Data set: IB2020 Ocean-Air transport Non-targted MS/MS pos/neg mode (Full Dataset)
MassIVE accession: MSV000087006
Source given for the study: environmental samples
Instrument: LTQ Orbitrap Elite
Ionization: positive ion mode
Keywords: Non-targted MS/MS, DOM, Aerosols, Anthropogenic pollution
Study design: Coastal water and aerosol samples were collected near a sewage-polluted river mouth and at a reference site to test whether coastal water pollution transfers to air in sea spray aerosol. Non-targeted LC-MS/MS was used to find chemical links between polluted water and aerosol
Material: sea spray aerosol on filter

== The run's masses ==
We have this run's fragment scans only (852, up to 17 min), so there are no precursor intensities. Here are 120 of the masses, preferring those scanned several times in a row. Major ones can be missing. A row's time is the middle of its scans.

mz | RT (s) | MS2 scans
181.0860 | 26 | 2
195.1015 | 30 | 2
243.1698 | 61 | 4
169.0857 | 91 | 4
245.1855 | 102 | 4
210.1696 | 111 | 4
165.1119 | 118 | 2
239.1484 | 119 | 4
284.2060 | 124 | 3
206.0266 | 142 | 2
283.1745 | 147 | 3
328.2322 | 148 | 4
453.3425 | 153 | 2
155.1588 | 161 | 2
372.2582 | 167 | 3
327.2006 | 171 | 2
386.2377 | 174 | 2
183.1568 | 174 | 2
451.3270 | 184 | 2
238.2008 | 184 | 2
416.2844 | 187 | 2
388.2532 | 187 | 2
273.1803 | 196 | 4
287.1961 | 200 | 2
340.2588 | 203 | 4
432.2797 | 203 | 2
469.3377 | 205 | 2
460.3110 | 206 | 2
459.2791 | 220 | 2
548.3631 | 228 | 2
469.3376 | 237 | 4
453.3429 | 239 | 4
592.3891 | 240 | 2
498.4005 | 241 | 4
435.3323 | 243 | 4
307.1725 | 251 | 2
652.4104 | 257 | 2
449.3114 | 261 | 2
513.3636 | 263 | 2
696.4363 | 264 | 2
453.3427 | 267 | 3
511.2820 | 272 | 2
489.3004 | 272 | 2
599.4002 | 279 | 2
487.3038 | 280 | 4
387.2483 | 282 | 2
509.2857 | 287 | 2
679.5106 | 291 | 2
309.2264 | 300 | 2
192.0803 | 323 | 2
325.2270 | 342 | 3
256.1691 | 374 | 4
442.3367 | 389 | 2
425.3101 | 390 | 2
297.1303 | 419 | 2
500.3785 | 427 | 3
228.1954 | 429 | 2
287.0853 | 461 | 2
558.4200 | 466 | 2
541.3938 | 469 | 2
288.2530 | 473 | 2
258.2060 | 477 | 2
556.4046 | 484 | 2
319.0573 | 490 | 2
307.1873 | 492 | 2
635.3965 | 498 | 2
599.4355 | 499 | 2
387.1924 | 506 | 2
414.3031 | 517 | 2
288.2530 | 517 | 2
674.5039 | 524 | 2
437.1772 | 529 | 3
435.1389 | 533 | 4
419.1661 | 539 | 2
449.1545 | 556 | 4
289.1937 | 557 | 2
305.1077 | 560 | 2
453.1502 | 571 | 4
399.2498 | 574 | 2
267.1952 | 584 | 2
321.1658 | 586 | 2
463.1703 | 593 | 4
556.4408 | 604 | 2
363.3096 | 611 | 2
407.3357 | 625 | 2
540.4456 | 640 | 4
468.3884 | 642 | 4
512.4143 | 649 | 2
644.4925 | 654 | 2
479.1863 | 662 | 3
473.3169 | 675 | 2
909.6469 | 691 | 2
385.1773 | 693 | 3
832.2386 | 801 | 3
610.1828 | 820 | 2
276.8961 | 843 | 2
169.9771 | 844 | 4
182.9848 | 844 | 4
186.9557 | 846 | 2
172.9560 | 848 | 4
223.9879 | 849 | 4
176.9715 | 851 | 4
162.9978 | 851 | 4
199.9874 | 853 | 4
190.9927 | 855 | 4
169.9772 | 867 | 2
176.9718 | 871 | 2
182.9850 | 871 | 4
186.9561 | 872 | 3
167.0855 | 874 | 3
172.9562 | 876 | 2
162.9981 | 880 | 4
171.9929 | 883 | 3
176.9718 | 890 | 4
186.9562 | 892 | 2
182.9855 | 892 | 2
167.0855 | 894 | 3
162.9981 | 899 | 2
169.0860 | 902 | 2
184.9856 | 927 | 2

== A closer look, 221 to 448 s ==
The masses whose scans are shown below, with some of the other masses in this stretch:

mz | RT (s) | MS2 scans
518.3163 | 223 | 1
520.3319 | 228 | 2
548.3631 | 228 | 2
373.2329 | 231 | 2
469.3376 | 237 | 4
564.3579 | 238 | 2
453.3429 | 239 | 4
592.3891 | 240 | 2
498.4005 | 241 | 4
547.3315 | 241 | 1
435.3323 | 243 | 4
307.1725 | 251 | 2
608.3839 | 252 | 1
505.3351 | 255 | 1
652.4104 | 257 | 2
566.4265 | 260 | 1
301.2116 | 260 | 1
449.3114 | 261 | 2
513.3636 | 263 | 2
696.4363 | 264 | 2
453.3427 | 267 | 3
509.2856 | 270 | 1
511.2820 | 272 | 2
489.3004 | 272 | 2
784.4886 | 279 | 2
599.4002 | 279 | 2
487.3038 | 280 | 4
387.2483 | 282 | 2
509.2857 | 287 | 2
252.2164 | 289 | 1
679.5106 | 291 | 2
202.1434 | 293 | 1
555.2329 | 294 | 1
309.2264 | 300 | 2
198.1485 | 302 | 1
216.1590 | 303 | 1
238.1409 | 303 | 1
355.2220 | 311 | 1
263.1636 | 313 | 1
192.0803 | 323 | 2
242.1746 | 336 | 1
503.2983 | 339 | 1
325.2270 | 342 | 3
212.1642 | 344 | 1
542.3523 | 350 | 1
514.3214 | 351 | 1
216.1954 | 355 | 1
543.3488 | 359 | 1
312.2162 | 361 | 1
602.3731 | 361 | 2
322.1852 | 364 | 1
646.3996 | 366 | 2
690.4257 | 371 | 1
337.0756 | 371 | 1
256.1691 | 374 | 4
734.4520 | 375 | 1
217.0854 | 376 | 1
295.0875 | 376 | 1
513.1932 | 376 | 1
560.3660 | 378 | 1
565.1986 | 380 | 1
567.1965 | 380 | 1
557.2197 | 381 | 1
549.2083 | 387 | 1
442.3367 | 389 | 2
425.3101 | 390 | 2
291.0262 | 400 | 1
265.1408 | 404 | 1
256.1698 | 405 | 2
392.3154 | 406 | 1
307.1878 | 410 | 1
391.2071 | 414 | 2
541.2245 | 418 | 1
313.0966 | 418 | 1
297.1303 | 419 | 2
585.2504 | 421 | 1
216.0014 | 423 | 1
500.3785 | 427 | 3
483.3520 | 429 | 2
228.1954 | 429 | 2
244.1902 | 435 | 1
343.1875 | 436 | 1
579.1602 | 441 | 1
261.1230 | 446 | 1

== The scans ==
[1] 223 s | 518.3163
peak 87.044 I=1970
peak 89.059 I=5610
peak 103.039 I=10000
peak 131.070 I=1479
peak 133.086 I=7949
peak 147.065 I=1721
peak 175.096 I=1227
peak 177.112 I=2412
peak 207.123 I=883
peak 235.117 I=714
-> Ion C22H48NO12+, likely [M+NH4]+ of C22H44O12; structure open. Class: Carboxylic acids and derivatives.
Possible structures for C22H44O12 [M+NH4]+ (probability):
CCOC(=O)COCCOCCOCCOCCOCCOCCOCCOCCOCCO (in silico): 0.20
COC(=O)CCOCCOCCOCCOCCOCCOCCOCCOCCOCCO: 0.03
something else: 0.77
Peak formulas, by exact mass:
87.044 = C4H7O2+
89.059 = C4H9O2+
103.039 = C4H7O3+
131.070 = C6H11O3+
133.086 = C6H13O3+
147.065 = C6H11O4+
175.096 = C8H15O4+
177.112 = C8H17O4+
207.123 = C9H19O5+
235.117 = C10H19O6+

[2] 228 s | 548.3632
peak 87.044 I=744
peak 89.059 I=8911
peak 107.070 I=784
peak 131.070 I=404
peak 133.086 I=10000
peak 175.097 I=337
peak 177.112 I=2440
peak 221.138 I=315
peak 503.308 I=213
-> Ion C24H54NO12+, likely [M+NH4]+ of C24H50O12; structure open. Class: Organooxygen compounds.
Possible structures for C24H50O12 [M+NH4]+ (probability):
CCOCCOCCOCCOCCOCCOCCOCCOCCOCCOCCOCCO (in silico): 0.13
something else: 0.87
Peak formulas, by exact mass:
87.044 = C4H7O2+
89.059 = C4H9O2+
107.070 = C4H11O3+
131.070 = C6H11O3+
133.086 = C6H13O3+
177.112 = C8H17O4+

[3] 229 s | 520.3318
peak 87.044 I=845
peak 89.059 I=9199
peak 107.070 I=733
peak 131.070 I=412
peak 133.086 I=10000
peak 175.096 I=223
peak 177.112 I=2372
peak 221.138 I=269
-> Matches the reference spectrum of undecaethylene glycol. Formula C22H46O12, ion [M+NH4]+, structure OCCOCCOCCOCCOCCOCCOCCOCCOCCOCCOCCO. Compound class: Organic oxygen compounds > Organooxygen compounds.
Peak formulas, by exact mass:
87.044 = C4H7O2+
89.059 = C4H9O2+ (piece *CCOCCO)
131.070 = C6H11O3+
133.086 = C6H13O3+ (piece *CCOCCOCCO)
175.096 = C8H15O4+
177.112 = C8H17O4+ (piece *CCOCCOCCOCCO)
221.138 = C10H21O5+ (piece *CCOCCOCCOCCOCCO)

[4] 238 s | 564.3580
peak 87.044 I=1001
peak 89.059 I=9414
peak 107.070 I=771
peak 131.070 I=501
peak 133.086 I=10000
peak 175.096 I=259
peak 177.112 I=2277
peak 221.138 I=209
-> C24H50O13, [M+NH4]+: dodecaethylene glycol or an isomer (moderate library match). OCCOCCOCCOCCOCCOCCOCCOCCOCCOCCOCCOCCO. Compound class: Organooxygen compounds.
Peak formulas, by exact mass:
87.044 = C4H7O2+
89.059 = C4H9O2+
131.070 = C6H11O3+
133.086 = C6H13O3+
175.096 = C8H15O4+
177.112 = C8H17O4+
221.138 = C10H21O5+

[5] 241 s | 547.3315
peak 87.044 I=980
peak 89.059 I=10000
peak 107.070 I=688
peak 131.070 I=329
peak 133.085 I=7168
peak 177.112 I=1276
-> Elutes with scan 4, and together they fit one molecule, C24H50O13, as [M+NH4]+ there and [M+H]+ here. Likely dodecaethylene glycol, OCCOCCOCCOCCOCCOCCOCCOCCOCCOCCOCCOCCO (C24H50O13, [M+H]+). Class: Organooxygen compounds.
Possible structures for C24H50O13 [M+H]+ (probability):
dodecaethylene glycol, OCCOCCOCCOCCOCCOCCOCCOCCOCCOCCOCCOCCO: 0.84
something else: 0.16
Peak formulas, by exact mass:
87.044 = C4H7O2+
89.059 = C4H9O2+ (piece *CCOCCO)
107.070 = C4H11O3+ (piece *OCCOCCO)
133.085 = C6H13O3+ (piece *CCOCCOCCO)
177.112 = C8H17O4+ (piece *CCOCCOCCOCCO)

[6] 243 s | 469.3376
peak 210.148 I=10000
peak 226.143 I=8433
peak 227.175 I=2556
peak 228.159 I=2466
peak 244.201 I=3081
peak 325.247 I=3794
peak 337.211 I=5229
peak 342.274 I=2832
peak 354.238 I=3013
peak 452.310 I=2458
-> Ion C24H45N4O5+, likely [M+H]+ of C24H44N4O5; structure open. Class: Fatty Acyls.
Peak formulas, by exact mass:
210.148 = C12H20NO2+
226.143 = C12H20NO3+
227.175 = C12H23N2O2+
228.159 = C12H22NO3+
244.201 = C12H26N3O2+
325.247 = C18H33N2O3+
337.211 = C18H29N2O4+
342.274 = C18H36N3O3+
354.238 = C18H32N3O4+
452.310 = C24H42N3O5+

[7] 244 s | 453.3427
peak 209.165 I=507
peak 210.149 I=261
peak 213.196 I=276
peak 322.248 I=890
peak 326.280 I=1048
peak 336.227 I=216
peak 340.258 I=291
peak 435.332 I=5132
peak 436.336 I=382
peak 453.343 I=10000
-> Ion formula C24H45N4O4+; adduct and structure open. Class: Lactams.
Peak formulas, by exact mass:
209.165 = C12H21N2O+
210.149 = C12H20NO2+
213.196 = C12H25N2O+
322.248 = C18H32N3O2+
326.280 = C18H36N3O2+
336.227 = C18H30N3O3+
340.258 = C18H34N3O3+
435.332 = C24H43N4O3+
453.343 = C24H45N4O4+ precursor

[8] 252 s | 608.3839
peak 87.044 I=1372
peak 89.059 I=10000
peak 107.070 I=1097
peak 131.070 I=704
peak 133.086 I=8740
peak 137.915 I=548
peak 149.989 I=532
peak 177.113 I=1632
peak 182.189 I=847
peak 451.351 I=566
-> Best structure, with high confidence: HO-PEG13-OH, OCCOCCOCCOCCOCCOCCOCCOCCOCCOCCOCCOCCOCCO (C26H54O14, [M+NH4]+). Class: Organooxygen compounds.
Possible structures for C26H54O14 [M+NH4]+ (probability):
HO-PEG13-OH, OCCOCCOCCOCCOCCOCCOCCOCCOCCOCCOCCOCCOCCO: 0.94
something else: 0.06
Peak formulas, by exact mass:
87.044 = C4H7O2+
89.059 = C4H9O2+ (piece *CCOCCO)
107.070 = C4H11O3+ (piece *OCCOCCO)
131.070 = C6H11O3+
133.086 = C6H13O3+ (piece *CCOCCOCCO)

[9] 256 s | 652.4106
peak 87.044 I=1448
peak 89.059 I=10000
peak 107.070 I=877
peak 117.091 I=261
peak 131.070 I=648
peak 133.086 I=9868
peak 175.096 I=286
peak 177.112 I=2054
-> Level 3: C28H58O15 | [M+NH4]+ | HO-PEG14-OH or isomer | OCCOCCOCCOCCOCCOCCOCCOCCOCCOCCOCCOCCOCCOCCO.
Peak formulas, by exact mass:
87.044 = C4H7O2+
89.059 = C4H9O2+
117.091 = C6H13O2+
131.070 = C6H11O3+
133.086 = C6H13O3+
175.096 = C8H15O4+
177.112 = C8H17O4+

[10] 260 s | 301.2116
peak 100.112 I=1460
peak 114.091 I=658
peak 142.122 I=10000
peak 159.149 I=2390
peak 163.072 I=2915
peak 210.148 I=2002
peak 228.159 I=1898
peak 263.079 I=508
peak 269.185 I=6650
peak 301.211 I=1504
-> Ion C15H29N2O4+, likely [M+H]+ of C15H28N2O4; structure open. Class: Fatty Acyls.
Possible structures for C15H28N2O4 [M+H]+ (probability):
CC(=O)NCCCCCCNC(=O)CCCCCC(=O)O (in silico): 0.06
COC(=O)CCCCC(=O)NCCCCCCNC(C)=O (in silico): 0.06
something else: 0.88
Peak formulas, by exact mass:
100.112 = C6H14N+
114.091 = C6H12NO+
142.122 = C8H16NO+
159.149 = C8H19N2O+
210.148 = C12H20NO2+
228.159 = C12H22NO3+
269.185 = C14H25N2O3+
301.211 = C15H29N2O4+ precursor

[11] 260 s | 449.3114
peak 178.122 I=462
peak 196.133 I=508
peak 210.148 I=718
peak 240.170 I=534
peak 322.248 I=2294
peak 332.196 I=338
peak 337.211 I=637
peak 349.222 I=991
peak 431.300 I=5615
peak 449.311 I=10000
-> Ion formula C24H41N4O4+; adduct and structure open.
Peak formulas, by exact mass:
178.122 = C11H16NO+
196.133 = C11H18NO2+
210.148 = C12H20NO2+
240.170 = C12H22N3O2+
322.248 = C18H32N3O2+
332.196 = C18H26N3O3+
337.211 = C18H29N2O4+
349.222 = C18H29N4O3+
431.300 = C24H39N4O3+
449.311 = C24H41N4O4+ precursor

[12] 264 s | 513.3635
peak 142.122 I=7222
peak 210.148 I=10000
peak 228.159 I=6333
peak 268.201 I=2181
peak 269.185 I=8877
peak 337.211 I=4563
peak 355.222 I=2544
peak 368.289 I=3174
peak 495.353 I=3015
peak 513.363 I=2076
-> Ion C26H49N4O6+, likely [M+H]+ of C26H48N4O6; structure open. Class: Fatty Acyls.
Peak formulas, by exact mass:
142.122 = C8H16NO+
210.148 = C12H20NO2+
228.159 = C12H22NO3+
268.201 = C14H26N3O2+
269.185 = C14H25N2O3+
337.211 = C18H29N2O4+
355.222 = C18H31N2O5+
368.289 = C20H38N3O3+
495.353 = C26H47N4O5+
513.363 = C26H49N4O6+ precursor

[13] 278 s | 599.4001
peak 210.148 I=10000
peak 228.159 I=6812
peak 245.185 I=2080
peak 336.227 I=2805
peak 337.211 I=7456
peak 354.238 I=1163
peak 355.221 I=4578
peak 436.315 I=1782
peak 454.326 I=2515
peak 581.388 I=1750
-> Ion C30H55N4O8+, likely [M+H]+ of C30H54N4O8; structure open.
Possible structures for C30H54N4O8 [M+H]+ (probability):
O=C(O)CCCCC(=O)NCCCCCCNC(=O)CCCCC(=O)NCCCCCCNC(=O)CCCCC(=O)O (in silico): 0.10
something else: 0.90
Peak formulas, by exact mass:
210.148 = C12H20NO2+
228.159 = C12H22NO3+
245.185 = C12H25N2O3+
336.227 = C18H30N3O3+
337.211 = C18H29N2O4+
354.238 = C18H32N3O4+
355.221 = C18H31N2O5+
436.315 = C24H42N3O4+
454.326 = C24H44N3O5+
581.388 = C30H53N4O7+

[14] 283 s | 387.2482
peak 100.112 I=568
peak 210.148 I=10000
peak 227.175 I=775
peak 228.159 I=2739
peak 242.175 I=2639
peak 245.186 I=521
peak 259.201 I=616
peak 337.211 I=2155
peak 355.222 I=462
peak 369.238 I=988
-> Ion C19H35N2O6+, likely [M+H]+ of C19H34N2O6; structure open.
Peak formulas, by exact mass:
100.112 = C6H14N+
210.148 = C12H20NO2+
227.175 = C12H23N2O2+
228.159 = C12H22NO3+
242.175 = C13H24NO3+
245.186 = C12H25N2O3+
259.201 = C13H27N2O3+
337.211 = C18H29N2O4+
355.222 = C18H31N2O5+
369.238 = C19H33N2O5+

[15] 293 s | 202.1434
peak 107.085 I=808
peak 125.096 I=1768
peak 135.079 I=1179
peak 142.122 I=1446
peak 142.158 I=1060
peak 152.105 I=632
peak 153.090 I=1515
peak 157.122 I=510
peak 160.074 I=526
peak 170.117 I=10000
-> Ion formula C10H20NO3+; adduct and structure open.
Possible structures for C10H19NO3 [M+H]+ (probability):
methyl 9-amino-9-oxononanoate, COC(=O)CCCCCCCC(N)=O: 0.43
something else: 0.57
Peak formulas, by exact mass:
107.085 = C8H11+
125.096 = C8H13O+
135.079 = C9H11O+
142.122 = C8H16NO+
152.105 = C9H14NO+
153.090 = C9H13O2+
157.122 = C9H17O2+
170.117 = C9H16NO2+

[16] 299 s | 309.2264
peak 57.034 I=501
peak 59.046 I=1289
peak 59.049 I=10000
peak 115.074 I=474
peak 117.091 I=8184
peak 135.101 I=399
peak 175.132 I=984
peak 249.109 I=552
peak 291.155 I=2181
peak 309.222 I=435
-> Ion C15H33O6+, likely [M+H]+ of C15H32O6; structure open. Class: Organooxygen compounds.
Peak formulas, by exact mass:
57.034 = C3H5O+
59.049 = C3H7O+
115.074 = C6H11O2+
117.091 = C6H13O2+
175.132 = C9H19O3+

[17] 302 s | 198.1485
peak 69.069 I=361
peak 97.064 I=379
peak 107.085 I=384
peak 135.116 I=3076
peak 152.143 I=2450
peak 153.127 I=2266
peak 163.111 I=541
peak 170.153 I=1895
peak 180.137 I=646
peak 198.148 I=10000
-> Ion formula C11H20NO2+; adduct and structure open.
Peak formulas, by exact mass:
69.069 = C5H9+
97.064 = C6H9O+
107.085 = C8H11+
135.116 = C10H15+
152.143 = C10H18N+
153.127 = C10H17O+
163.111 = C11H15O+
170.153 = C10H20NO+
180.137 = C11H18NO+
198.148 = C11H20NO2+ precursor

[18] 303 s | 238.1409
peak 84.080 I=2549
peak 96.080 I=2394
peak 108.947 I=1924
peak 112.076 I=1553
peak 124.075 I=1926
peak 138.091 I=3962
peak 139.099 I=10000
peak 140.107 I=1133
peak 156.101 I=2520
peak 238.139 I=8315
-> Ion C11H21NNaO3+, likely [M+Na]+ of C11H21NO3; structure open. Class: Fatty Acyls. Another ion of the same compound would help confirm this.
Peak formulas, by exact mass:
84.080 = C5H10N+
96.080 = C6H10N+
112.076 = C6H10NO+
124.075 = C7H10NO+
138.091 = C8H12NO+
140.107 = C8H14NO+
156.101 = C8H14NO2+
238.139 = C11H21NNaO3+ precursor

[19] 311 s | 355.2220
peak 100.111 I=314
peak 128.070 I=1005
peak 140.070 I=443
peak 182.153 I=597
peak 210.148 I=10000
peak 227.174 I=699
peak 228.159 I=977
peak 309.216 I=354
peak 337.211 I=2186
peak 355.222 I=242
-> Ion C18H31N2O5+, likely [M+H]+ of C18H30N2O5; structure open.
Peak formulas, by exact mass:
128.070 = C6H10NO2+
140.070 = C7H10NO2+
182.153 = C11H20NO+
210.148 = C12H20NO2+
227.174 = C12H23N2O2+
228.159 = C12H22NO3+
337.211 = C18H29N2O4+
355.222 = C18H31N2O5+ precursor

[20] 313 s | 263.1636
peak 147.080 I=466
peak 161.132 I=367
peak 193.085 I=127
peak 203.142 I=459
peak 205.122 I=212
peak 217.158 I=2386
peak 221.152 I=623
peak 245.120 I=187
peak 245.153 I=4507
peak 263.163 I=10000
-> Ion formula C16H23O3+; adduct and structure open.
Peak formulas, by exact mass:
147.080 = C10H11O+
161.132 = C12H17+
203.142 = C14H19O+
205.122 = C13H17O2+
217.158 = C15H21O+
221.152 = C14H21O2+
245.153 = C16H21O2+
263.163 = C16H23O3+ precursor

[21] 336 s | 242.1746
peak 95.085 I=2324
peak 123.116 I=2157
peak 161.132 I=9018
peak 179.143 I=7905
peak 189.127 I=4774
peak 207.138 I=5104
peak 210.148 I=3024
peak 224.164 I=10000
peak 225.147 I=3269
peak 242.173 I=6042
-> Ion formula C13H24NO3+; adduct and structure open.
Peak formulas, by exact mass:
95.085 = C7H11+
123.116 = C9H15+
161.132 = C12H17+
179.143 = C12H19O+
189.127 = C13H17O+
207.138 = C13H19O2+
210.148 = C12H20NO2+
224.164 = C13H22NO2+
225.147 = C13H21O3+
242.173 = C13H24NO3+ precursor

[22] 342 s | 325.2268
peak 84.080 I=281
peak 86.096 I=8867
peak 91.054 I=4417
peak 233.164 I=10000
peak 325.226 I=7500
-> Ion formula C21H29N2O+; adduct and structure open. Class: Carboxylic acids and derivatives.
Peak formulas, by exact mass:
86.096 = C5H12N+
91.054 = C7H7+
233.164 = C14H21N2O+
325.226 = C21H29N2O+ precursor

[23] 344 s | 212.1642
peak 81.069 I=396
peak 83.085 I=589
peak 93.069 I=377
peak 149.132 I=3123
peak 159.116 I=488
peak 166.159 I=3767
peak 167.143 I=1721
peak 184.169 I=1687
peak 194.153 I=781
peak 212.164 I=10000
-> Ion formula C12H22NO2+; adduct and structure open.
Peak formulas, by exact mass:
81.069 = C6H9+
83.085 = C6H11+
93.069 = C7H9+
149.132 = C11H17+
159.116 = C12H15+
166.159 = C11H20N+
167.143 = C11H19O+
184.169 = C11H22NO+
194.153 = C12H20NO+
212.164 = C12H22NO2+ precursor

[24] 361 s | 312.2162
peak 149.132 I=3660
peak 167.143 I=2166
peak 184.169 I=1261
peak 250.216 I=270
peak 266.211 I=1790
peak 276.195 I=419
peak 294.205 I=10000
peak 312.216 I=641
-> Ion formula C17H30NO4+; adduct and structure open.
Peak formulas, by exact mass:
149.132 = C11H17+
167.143 = C11H19O+
184.169 = C11H22NO+
266.211 = C16H28NO2+
276.195 = C17H26NO2+
294.205 = C17H28NO3+
312.216 = C17H30NO4+ precursor

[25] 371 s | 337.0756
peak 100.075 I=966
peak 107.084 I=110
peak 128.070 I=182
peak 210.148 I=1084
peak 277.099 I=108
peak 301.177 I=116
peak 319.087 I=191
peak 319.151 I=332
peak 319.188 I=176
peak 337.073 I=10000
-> Low-mass fragments fit 128.070 C6H10NO2+, 100.075 C5H10NO+.

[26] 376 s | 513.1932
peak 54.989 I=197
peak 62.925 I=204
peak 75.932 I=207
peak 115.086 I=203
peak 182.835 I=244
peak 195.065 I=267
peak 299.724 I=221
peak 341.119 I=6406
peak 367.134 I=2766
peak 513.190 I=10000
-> Ion formula C22H34NaO12+; adduct and structure open.
Peak formulas, by exact mass:
195.065 = C10H11O4+
341.119 = C14H22NaO8+
367.134 = C16H24NaO8+
513.190 = C22H34NaO12+ precursor

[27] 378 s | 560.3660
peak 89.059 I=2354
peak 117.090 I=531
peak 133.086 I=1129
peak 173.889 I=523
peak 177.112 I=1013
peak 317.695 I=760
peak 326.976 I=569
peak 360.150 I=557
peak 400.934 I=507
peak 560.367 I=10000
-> Ion formula C29H51N3NaO6+; adduct and structure open. Another ion of the same compound would help confirm this.
Peak formulas, by exact mass:
117.090 = C6H13O2+
560.367 = C29H51N3NaO6+ precursor

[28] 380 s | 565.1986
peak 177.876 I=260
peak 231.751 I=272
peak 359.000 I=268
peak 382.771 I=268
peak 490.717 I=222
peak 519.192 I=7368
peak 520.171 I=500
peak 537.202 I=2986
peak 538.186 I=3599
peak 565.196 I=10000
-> Precursor loses HCN to 538.186, CH2O2 to 519.192.

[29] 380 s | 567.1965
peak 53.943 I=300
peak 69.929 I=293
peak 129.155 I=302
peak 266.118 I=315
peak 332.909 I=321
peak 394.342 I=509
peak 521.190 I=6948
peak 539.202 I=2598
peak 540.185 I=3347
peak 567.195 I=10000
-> Precursor loses HCN to 540.185, CO to 539.202, CH2O2 to 521.190.

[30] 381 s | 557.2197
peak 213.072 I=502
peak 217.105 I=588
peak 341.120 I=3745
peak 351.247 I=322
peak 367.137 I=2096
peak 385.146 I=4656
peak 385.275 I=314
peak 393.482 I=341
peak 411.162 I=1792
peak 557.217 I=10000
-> Best ion formula, uncertain: C24H38NaO13+.
Peak formulas, by exact mass:
213.072 = C8H14NaO5+
217.105 = C8H18NaO5+
341.120 = C14H22NaO8+
367.137 = C18H23O8+
385.146 = C16H26NaO9+
411.162 = C18H28NaO9+
557.217 = C24H38NaO13+ precursor

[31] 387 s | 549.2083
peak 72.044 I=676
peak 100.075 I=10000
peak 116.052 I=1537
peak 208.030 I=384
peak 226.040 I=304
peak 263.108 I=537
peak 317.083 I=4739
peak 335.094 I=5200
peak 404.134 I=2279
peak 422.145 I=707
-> Low-mass fragments fit 100.075 C5H10NO+, 72.044 C3H6NO+.

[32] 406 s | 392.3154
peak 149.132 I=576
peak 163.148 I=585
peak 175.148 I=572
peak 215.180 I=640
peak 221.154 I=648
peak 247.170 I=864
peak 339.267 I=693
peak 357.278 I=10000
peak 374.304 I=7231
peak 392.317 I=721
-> Ion C24H42NO3+, likely [M+H]+ of C24H41NO3; structure open. Class: Steroids and steroid derivatives.
Possible structures for C24H41NO3 [M+H]+ (probability):
CC(CCC(=O)O)C1CCC2C3C(O)CC4CC(N)CCC4(C)C3CCC12C: 0.11
CC(CCC(=O)O)C1CCC2C3CCC4CC(N)CCC4(C)C3CC(O)C12C: 0.08
something else: 0.81
Peak formulas, by exact mass:
149.132 = C11H17+
163.148 = C12H19+
175.148 = C13H19+
339.267 = C24H35O+
357.278 = C24H37O2+
374.304 = C24H40NO2+
392.317 = C24H42NO3+ precursor

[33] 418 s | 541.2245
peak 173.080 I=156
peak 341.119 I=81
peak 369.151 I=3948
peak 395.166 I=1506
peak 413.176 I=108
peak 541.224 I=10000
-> Ion C24H38NaO12+, likely [M+Na]+ of C24H38O12; structure open. Class: Carboxylic acids and derivatives.
Possible structures for C24H38O12 [M+Na]+ (probability):
O=C(O)CCCCC(=O)OCCOC(=O)CCCCCCC(=O)OCCOC(=O)CCCCC(=O)O (in silico): 0.15
something else: 0.85
Peak formulas, by exact mass:
369.151 = C16H26NaO8+
395.166 = C18H28NaO8+
541.224 = C24H38NaO12+ precursor

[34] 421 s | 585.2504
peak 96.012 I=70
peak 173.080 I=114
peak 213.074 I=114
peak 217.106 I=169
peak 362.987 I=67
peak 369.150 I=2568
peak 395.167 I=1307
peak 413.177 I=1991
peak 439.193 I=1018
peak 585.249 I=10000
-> Ion C26H42NaO13+, likely [M+Na]+ of C26H42O13; structure open.
Peak formulas, by exact mass:
173.080 = C8H13O4+
217.106 = C10H17O5+
369.150 = C16H26NaO8+
395.167 = C18H28NaO8+
413.177 = C18H30NaO9+
439.193 = C20H32NaO9+
585.249 = C26H42NaO13+ precursor

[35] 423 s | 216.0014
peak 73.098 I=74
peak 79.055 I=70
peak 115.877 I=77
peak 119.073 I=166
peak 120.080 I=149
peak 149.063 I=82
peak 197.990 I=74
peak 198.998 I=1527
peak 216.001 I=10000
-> Ion C8H11BrNO+, likely [M+H]+ of C8H10BrNO; structure open.
Peak formulas, by exact mass:
79.055 = C6H7+
119.073 = C8H9N+•
120.080 = C8H10N+
197.990 = C8H9BrN+
198.998 = C8H10BrN+•
216.001 = C8H11BrNO+ precursor

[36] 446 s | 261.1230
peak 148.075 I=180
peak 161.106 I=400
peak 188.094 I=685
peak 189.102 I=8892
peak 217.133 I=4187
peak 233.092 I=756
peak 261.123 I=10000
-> Ion C14H17N2O3+, likely [M+H]+ of C14H16N2O3; structure open. Class: Azoles.
Peak formulas, by exact mass:
161.106 = C10H13N2+
189.102 = C11H13N2O+
217.133 = C13H17N2O+
233.092 = C12H13N2O3+
261.123 = C14H17N2O3+ precursor

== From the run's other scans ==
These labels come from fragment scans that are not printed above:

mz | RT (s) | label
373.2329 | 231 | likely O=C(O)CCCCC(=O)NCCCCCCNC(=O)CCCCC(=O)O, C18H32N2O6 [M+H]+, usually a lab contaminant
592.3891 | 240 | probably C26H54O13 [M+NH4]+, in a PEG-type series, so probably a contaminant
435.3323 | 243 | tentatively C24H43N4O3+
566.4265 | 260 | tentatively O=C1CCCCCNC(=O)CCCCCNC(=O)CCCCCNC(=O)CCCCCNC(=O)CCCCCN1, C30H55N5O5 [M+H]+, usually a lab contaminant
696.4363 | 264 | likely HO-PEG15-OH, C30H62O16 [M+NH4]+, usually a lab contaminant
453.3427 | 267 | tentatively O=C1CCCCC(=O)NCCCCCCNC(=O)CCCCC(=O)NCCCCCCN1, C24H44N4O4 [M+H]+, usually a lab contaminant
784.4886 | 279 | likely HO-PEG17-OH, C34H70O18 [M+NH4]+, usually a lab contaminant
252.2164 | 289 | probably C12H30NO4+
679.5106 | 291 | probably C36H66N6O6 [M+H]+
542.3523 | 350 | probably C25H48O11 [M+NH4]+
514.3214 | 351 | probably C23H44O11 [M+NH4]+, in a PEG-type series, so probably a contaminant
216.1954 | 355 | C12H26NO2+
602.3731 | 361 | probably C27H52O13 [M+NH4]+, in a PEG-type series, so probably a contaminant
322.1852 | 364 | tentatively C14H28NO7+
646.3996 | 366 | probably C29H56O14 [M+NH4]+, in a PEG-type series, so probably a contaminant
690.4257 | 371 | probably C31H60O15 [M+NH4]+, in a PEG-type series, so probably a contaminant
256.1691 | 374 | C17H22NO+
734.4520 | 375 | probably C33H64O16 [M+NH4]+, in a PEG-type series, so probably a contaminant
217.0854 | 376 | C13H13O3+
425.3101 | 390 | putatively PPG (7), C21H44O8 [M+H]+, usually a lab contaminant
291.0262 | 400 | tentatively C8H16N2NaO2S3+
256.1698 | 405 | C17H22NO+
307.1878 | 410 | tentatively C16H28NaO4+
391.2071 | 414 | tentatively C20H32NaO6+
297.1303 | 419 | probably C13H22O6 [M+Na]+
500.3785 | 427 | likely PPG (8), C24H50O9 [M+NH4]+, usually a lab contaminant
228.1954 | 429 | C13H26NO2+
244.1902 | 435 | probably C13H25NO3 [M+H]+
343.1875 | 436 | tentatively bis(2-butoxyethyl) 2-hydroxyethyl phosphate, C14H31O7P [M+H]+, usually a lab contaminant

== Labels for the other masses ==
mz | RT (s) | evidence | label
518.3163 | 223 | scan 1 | probably C22H44O12 [M+NH4]+
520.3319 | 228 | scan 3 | putatively undecaethylene glycol, C22H46O12 [M+NH4]+, usually a lab contaminant
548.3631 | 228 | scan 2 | probably C24H50O12 [M+NH4]+, in a PEG-type series, so probably a contaminant
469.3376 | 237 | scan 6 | probably C24H44N4O5 [M+H]+
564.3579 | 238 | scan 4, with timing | probably [M+NH4]+ of the molecule that gives 547.3315 (likely dodecaethylene glycol), usually a lab contaminant
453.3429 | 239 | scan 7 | C24H45N4O4+
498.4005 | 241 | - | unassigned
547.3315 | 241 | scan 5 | likely dodecaethylene glycol, C24H50O13 [M+H]+, usually a lab contaminant
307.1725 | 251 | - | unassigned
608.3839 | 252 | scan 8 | HO-PEG13-OH, C26H54O14 [M+NH4]+, usually a lab contaminant
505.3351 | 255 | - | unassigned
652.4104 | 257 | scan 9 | tentatively HO-PEG14-OH or an isomer, C28H58O15 [M+NH4]+, usually a lab contaminant
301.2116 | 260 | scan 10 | probably C15H28N2O4 [M+H]+
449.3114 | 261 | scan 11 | C24H41N4O4+
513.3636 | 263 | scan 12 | probably C26H48N4O6 [M+H]+
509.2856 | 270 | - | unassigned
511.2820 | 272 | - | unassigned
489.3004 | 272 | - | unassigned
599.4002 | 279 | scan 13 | probably C30H54N4O8 [M+H]+
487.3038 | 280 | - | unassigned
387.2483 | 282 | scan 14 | probably C19H34N2O6 [M+H]+
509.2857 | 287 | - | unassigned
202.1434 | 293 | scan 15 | C10H20NO3+
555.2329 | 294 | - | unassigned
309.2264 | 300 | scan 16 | probably C15H32O6 [M+H]+
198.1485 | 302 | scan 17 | C11H20NO2+
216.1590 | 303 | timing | probably [M+H]+ of the molecule that gives 238.1409 (C11H21NO3)
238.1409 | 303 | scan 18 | probably C11H21NO3 [M+Na]+
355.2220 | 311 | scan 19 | probably C18H30N2O5 [M+H]+
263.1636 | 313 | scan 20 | C16H23O3+
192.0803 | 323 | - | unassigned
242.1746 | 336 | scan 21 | C13H24NO3+
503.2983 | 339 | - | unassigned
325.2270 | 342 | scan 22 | C21H29N2O+
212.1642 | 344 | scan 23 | C12H22NO2+
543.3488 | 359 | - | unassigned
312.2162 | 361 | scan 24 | C17H30NO4+
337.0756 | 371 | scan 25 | unassigned
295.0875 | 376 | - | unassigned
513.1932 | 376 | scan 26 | C22H34NaO12+
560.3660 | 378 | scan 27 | probably C29H51N3NaO6+
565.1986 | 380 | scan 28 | unassigned
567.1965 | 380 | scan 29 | unassigned
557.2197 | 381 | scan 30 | tentatively C24H38NaO13+
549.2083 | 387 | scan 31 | unassigned
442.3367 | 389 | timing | probably [M+NH4]+ of the molecule that gives 425.3101 (putatively PPG (7)), usually a lab contaminant
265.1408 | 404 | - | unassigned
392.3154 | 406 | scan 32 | probably C24H41NO3 [M+H]+
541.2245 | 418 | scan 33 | probably C24H38O12 [M+Na]+
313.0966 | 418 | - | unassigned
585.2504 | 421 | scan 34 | probably C26H42O13 [M+Na]+
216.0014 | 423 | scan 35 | probably C8H10BrNO [M+H]+
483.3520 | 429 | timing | probably [M+H]+ of the molecule that gives 500.3785 (likely PPG (8)), usually a lab contaminant
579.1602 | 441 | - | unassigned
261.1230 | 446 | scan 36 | probably C14H16N2O3 [M+H]+

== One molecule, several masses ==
- At 241 s, 2 masses probably come from one molecule, likely dodecaethylene glycol (C24H50O13), usually a lab contaminant: 547.3315 [M+H]+ and 564.3579 [M+NH4]+.
- At 303 s, 2 masses probably come from one molecule, C11H21NO3: 238.1409 [M+Na]+ and 216.1590 [M+H]+.
- At 390 s, 2 masses probably come from one molecule, putatively PPG (7) (C21H44O8), usually a lab contaminant: 425.3101 [M+H]+ and 442.3367 [M+NH4]+.
- At 427 s, 2 masses probably come from one molecule, likely PPG (8) (C24H50O9), usually a lab contaminant: 500.3785 [M+NH4]+ and 483.3520 [M+H]+.